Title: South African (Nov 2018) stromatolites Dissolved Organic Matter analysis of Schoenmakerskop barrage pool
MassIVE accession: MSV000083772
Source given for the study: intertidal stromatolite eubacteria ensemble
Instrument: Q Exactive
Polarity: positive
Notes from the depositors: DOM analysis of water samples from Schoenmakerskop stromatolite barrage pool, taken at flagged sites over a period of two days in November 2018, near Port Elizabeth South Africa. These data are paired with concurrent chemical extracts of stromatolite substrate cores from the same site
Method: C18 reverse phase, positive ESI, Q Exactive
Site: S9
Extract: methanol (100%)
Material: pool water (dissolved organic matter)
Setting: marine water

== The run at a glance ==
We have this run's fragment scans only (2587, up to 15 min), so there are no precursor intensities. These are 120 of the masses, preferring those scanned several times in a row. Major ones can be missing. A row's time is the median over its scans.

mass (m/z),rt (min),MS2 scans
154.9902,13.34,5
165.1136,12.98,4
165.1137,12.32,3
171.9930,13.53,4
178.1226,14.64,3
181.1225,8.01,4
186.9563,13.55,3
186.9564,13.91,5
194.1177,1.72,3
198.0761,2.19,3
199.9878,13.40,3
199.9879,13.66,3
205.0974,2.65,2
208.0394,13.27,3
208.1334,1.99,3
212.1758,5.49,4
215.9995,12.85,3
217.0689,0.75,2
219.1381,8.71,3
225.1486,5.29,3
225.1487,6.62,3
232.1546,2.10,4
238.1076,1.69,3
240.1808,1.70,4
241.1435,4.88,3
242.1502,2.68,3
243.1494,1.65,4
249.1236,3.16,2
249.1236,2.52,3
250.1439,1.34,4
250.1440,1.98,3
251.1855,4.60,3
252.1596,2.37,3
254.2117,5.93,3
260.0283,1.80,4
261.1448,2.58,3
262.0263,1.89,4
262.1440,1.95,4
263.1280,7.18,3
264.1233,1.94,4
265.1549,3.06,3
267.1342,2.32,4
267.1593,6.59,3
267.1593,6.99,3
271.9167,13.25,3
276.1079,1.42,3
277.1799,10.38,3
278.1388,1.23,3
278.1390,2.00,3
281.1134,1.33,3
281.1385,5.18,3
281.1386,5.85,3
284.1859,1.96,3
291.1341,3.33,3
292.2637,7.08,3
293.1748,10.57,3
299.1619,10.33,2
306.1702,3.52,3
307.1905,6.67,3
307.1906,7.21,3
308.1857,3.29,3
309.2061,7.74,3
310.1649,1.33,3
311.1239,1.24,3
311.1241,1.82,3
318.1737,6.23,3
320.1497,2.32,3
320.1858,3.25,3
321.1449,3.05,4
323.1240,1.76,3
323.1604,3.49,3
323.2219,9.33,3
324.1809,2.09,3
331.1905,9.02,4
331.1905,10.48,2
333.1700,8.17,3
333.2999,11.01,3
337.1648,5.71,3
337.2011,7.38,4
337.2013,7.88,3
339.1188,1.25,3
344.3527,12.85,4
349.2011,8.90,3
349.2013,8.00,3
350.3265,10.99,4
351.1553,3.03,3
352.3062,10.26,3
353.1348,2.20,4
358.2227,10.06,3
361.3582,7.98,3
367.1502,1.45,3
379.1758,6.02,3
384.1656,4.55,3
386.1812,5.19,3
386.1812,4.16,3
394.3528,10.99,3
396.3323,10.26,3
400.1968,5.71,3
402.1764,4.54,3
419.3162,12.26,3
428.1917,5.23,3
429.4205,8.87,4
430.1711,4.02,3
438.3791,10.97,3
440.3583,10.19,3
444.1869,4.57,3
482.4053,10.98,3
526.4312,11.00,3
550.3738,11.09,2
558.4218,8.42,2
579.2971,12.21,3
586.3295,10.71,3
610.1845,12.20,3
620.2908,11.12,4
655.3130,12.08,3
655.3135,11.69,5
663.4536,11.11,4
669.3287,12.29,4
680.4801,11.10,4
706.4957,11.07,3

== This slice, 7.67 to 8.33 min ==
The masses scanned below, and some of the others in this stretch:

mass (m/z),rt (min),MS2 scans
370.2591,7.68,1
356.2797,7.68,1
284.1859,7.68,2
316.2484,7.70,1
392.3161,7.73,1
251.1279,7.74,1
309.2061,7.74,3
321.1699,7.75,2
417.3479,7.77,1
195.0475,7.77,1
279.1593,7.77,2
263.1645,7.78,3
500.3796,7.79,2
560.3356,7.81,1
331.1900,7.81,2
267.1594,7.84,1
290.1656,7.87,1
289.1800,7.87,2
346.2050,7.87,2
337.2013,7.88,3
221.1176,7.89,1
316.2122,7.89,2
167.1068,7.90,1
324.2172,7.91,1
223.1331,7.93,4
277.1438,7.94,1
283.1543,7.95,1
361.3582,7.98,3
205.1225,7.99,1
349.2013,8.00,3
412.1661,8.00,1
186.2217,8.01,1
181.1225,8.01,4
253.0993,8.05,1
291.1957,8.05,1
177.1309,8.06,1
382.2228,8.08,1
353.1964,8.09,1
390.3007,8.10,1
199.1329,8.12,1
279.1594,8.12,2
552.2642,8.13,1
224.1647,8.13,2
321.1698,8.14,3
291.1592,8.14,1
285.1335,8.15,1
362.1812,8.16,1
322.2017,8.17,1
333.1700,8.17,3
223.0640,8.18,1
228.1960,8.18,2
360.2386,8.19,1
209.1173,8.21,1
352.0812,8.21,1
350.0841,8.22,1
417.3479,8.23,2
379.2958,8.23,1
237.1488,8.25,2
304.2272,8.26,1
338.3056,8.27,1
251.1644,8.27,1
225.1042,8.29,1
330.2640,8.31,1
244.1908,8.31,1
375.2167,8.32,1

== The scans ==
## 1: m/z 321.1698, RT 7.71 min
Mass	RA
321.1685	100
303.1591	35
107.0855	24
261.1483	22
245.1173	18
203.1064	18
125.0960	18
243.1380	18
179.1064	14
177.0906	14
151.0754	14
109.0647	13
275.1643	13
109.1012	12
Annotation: Ion formula C18H25O5+; adduct and structure open. Estimated probability 1.00.

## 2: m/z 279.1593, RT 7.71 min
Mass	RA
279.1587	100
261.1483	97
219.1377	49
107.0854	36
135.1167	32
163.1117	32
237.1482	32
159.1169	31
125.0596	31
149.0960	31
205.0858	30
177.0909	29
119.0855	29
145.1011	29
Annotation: Ion formula C16H23O4+; adduct and structure open. Estimated probability 1.00.

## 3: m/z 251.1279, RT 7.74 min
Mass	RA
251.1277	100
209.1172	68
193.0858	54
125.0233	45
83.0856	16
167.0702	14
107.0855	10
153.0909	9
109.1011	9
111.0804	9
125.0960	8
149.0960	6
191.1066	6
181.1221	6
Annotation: Ion formula C14H19O4+; adduct and structure open. Estimated probability 1.00.

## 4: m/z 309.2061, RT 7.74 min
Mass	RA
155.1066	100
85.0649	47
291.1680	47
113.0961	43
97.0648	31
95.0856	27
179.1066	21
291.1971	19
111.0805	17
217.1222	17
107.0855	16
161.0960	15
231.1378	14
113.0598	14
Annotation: Ion formula C18H29O4+; adduct and structure open. Estimated probability 1.00.

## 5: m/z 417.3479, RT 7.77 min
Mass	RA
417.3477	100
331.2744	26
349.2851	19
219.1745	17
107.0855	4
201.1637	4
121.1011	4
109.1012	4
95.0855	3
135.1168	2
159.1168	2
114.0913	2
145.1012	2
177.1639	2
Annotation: Neutral losses: C5H8 to 349.2851. Ion formula probably C26H45N2O2+. Another ion of the same compound would help confirm this. Estimated probability 0.60.

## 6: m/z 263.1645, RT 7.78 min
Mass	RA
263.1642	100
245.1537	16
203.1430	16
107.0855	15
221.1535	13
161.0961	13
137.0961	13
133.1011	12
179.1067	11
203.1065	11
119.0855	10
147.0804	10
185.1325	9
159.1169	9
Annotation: Ion formula C16H23O3+; adduct and structure open. Estimated probability 1.00.

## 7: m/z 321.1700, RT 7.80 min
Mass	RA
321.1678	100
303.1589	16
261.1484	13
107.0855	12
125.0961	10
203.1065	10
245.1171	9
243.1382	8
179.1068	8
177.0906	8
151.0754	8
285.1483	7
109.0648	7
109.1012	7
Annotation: Ion formula C18H25O5+; adduct and structure open. Estimated probability 0.99.

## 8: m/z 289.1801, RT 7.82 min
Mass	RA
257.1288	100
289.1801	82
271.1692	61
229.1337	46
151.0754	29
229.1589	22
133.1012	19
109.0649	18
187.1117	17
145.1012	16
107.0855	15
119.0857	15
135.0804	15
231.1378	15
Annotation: Neutral losses: H2O to 271.1692, C2H4O2 to 229.1589. Ion formula C18H25O3+; adduct and structure open. Estimated probability 0.91.

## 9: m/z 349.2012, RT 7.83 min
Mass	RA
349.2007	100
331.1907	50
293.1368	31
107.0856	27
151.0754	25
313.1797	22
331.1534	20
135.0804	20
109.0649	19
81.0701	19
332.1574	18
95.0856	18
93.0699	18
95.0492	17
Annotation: Neutral losses: H2O to 331.1907, 2 H2O to 313.1797. C20H29O5+; most likely C20H28O5 as [M+H]+. No structure assigned. Estimated probability 0.83.

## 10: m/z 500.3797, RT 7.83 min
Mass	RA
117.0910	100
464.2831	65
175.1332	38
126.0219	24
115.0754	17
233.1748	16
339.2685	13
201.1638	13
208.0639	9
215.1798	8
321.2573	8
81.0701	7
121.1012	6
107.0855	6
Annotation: Likely PPG (8), CC(O)COC(C)COC(C)COC(C)COC(C)COC(C)COC(C)COC(C)CO or a close isomer (C24H50O9, [M+NH4]+). Estimated probability 0.81. Likely class: Organooxygen compounds.
Possible structures for C24H50O9 [M+NH4]+ (probability): PPG (8), CC(O)COC(C)COC(C)COC(C)COC(C)COC(C)COC(C)COC(C)CO (0.21); none of these (0.79)

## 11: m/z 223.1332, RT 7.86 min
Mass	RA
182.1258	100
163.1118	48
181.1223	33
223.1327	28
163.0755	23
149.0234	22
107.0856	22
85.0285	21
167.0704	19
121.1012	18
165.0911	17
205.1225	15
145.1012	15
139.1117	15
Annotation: Neutral losses: H2O to 205.1225, C2H2O to 181.1223, C4H8 to 167.0704, C2H4O2 to 163.1118. Ion formula C13H19O3+; adduct and structure open. Estimated probability 1.00.

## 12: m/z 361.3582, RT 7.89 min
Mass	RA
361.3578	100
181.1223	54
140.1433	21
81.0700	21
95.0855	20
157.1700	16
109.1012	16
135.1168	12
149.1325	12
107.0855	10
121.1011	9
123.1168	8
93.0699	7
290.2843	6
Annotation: Ion formula probably C24H45N2+. Estimated probability 0.53.

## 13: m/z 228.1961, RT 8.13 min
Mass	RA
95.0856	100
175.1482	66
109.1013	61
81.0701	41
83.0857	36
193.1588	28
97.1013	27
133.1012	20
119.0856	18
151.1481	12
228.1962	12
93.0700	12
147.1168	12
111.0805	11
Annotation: Ion formula C13H26NO2+; adduct and structure open. Estimated probability 1.00. Likely class: Fatty Acyls.

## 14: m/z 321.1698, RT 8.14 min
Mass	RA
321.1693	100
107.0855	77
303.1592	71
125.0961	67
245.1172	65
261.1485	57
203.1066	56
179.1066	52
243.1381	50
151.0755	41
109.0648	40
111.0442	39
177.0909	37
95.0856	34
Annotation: Ion formula C18H25O5+; adduct and structure open. Estimated probability 0.99.

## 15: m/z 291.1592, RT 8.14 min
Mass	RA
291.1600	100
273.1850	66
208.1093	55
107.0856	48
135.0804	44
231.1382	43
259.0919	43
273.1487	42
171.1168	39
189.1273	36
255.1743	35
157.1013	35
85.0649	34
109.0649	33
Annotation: Neutral losses: H2O to 273.1487, C2H4O2 to 231.1382. Ion formula C17H23O4+; adduct and structure open. Estimated probability 0.94.

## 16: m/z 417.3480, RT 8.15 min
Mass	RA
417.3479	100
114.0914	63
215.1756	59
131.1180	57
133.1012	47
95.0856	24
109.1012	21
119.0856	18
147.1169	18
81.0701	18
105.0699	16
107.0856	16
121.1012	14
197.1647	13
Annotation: Formula C26H44N2O2 ([M+H]+), rings plus double bonds: 6. No structure assigned.

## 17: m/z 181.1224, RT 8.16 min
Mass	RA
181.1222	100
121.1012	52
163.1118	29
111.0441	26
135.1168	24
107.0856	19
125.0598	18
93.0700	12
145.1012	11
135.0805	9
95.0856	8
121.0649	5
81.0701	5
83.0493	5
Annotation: Ion formula C11H17O2+; adduct and structure open. Estimated probability 1.00. Likely class: Benzofurans.

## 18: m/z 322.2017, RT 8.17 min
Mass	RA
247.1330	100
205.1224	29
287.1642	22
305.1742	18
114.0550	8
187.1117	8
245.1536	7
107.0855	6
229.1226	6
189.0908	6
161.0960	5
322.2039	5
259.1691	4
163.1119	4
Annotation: Ion formula C18H28NO4+; adduct and structure open. Estimated probability 1.00.

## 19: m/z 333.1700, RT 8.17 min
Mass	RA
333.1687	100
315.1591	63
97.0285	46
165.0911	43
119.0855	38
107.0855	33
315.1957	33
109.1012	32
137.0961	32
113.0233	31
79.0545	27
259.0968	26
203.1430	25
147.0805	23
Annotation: Ion formula C19H25O5+; adduct and structure open. Estimated probability 1.00.

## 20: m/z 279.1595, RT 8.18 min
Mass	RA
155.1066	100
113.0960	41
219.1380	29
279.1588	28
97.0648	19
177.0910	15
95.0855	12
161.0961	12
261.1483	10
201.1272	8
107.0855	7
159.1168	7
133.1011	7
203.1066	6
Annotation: Ion formula C16H23O4+; adduct and structure open. Estimated probability 1.00.

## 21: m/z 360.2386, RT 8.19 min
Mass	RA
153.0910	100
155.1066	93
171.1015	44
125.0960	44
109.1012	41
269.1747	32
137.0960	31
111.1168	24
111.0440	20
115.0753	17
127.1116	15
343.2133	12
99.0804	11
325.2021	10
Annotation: Ion formula C18H34NO6+; adduct and structure open. Estimated probability 1.00.

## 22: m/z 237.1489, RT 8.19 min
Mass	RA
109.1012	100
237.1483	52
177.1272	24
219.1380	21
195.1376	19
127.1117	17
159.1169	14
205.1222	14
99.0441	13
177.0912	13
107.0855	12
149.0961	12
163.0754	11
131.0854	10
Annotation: Ion formula C14H21O3+; adduct and structure open. Estimated probability 1.00.

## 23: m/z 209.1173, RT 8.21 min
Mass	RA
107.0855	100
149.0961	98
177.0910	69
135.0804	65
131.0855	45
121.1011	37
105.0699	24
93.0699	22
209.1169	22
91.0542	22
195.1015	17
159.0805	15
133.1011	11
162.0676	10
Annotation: Ion formula C12H17O3+; adduct and structure open. Estimated probability 1.00.

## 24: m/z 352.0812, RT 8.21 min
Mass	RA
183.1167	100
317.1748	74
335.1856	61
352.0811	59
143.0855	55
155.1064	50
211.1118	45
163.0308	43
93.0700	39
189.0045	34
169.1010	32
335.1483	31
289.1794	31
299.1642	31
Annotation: Low-mass fragments fit 143.0855 C11H11+, 93.0700 C7H9+. No confident formula. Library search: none.

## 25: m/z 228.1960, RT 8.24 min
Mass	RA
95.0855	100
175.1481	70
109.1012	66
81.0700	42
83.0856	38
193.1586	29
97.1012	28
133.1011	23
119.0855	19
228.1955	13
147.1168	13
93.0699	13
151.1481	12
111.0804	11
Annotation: Ion formula C13H26NO2+; adduct and structure open. Estimated probability 1.00. Likely class: Fatty Acyls.

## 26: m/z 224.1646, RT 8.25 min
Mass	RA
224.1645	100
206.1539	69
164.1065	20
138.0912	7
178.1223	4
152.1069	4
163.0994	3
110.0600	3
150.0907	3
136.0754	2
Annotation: C13H22NO2+; most likely C13H21NO2 as [M+H]+. No structure assigned. Estimated probability 0.85.

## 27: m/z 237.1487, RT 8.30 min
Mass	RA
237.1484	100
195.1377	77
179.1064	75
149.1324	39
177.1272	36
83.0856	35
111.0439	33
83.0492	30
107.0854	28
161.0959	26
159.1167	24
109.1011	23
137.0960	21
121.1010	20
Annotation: Ion formula C14H21O3+; adduct and structure open. Estimated probability 1.00.

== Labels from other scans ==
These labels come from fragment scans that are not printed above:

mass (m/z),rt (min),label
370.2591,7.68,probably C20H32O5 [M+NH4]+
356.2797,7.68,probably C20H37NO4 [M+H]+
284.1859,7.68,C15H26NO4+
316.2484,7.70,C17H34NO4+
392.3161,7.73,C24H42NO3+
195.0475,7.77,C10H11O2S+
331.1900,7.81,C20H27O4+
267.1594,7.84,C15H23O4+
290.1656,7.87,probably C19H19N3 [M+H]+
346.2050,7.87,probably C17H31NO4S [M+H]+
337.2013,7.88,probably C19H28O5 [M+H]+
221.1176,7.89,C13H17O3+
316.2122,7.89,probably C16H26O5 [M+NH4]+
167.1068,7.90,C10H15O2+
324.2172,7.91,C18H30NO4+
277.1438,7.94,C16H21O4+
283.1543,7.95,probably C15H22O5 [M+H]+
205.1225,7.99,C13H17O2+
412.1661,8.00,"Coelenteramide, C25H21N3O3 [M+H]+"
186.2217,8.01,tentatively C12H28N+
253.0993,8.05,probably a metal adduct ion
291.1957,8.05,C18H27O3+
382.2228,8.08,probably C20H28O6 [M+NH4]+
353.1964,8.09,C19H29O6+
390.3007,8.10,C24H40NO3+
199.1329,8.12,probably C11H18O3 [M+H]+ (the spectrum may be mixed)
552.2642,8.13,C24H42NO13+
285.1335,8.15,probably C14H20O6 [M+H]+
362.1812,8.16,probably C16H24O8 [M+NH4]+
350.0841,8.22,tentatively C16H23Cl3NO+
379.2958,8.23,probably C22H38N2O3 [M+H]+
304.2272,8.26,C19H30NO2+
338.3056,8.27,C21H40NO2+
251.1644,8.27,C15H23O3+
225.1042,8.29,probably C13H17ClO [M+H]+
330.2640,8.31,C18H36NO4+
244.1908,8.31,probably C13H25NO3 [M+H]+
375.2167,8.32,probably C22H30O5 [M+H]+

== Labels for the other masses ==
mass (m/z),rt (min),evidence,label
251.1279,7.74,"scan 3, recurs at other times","C14H19O4+ (perhaps background, or a peak's tail)"
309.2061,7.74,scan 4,C18H29O4+
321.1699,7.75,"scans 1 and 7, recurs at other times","C18H25O5+ (perhaps background, or a peak's tail)"
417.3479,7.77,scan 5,tentatively C26H45N2O2+
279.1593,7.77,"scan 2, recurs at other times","C16H23O4+ (perhaps background, or a peak's tail)"
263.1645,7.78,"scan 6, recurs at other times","C16H23O3+ (perhaps background, or a peak's tail)"
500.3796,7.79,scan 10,"likely PPG (8) or an isomer, C24H50O9 [M+NH4]+, usually a lab contaminant"
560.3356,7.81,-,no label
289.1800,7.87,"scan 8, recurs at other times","C18H25O3+ (perhaps background, or a peak's tail)"
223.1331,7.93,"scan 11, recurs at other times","C13H19O3+ (perhaps background, or a peak's tail)"
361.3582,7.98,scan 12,tentatively C24H45N2+
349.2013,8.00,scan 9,probably C20H28O5 [M+H]+
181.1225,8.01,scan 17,C11H17O2+
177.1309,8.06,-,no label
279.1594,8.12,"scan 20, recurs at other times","C16H23O4+ (perhaps background, or a peak's tail)"
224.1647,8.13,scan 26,probably C13H21NO2 [M+H]+
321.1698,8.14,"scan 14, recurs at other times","C18H25O5+ (perhaps background, or a peak's tail)"
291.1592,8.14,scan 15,C17H23O4+
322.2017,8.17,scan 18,C18H28NO4+
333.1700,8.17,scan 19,C19H25O5+
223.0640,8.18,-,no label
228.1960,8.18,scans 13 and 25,C13H26NO2+
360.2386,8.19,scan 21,C18H34NO6+
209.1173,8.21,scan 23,C12H17O3+
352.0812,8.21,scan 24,no label
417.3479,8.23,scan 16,probably C26H44N2O2 [M+H]+
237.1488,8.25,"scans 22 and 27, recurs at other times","C14H21O3+ (perhaps background, or a peak's tail)"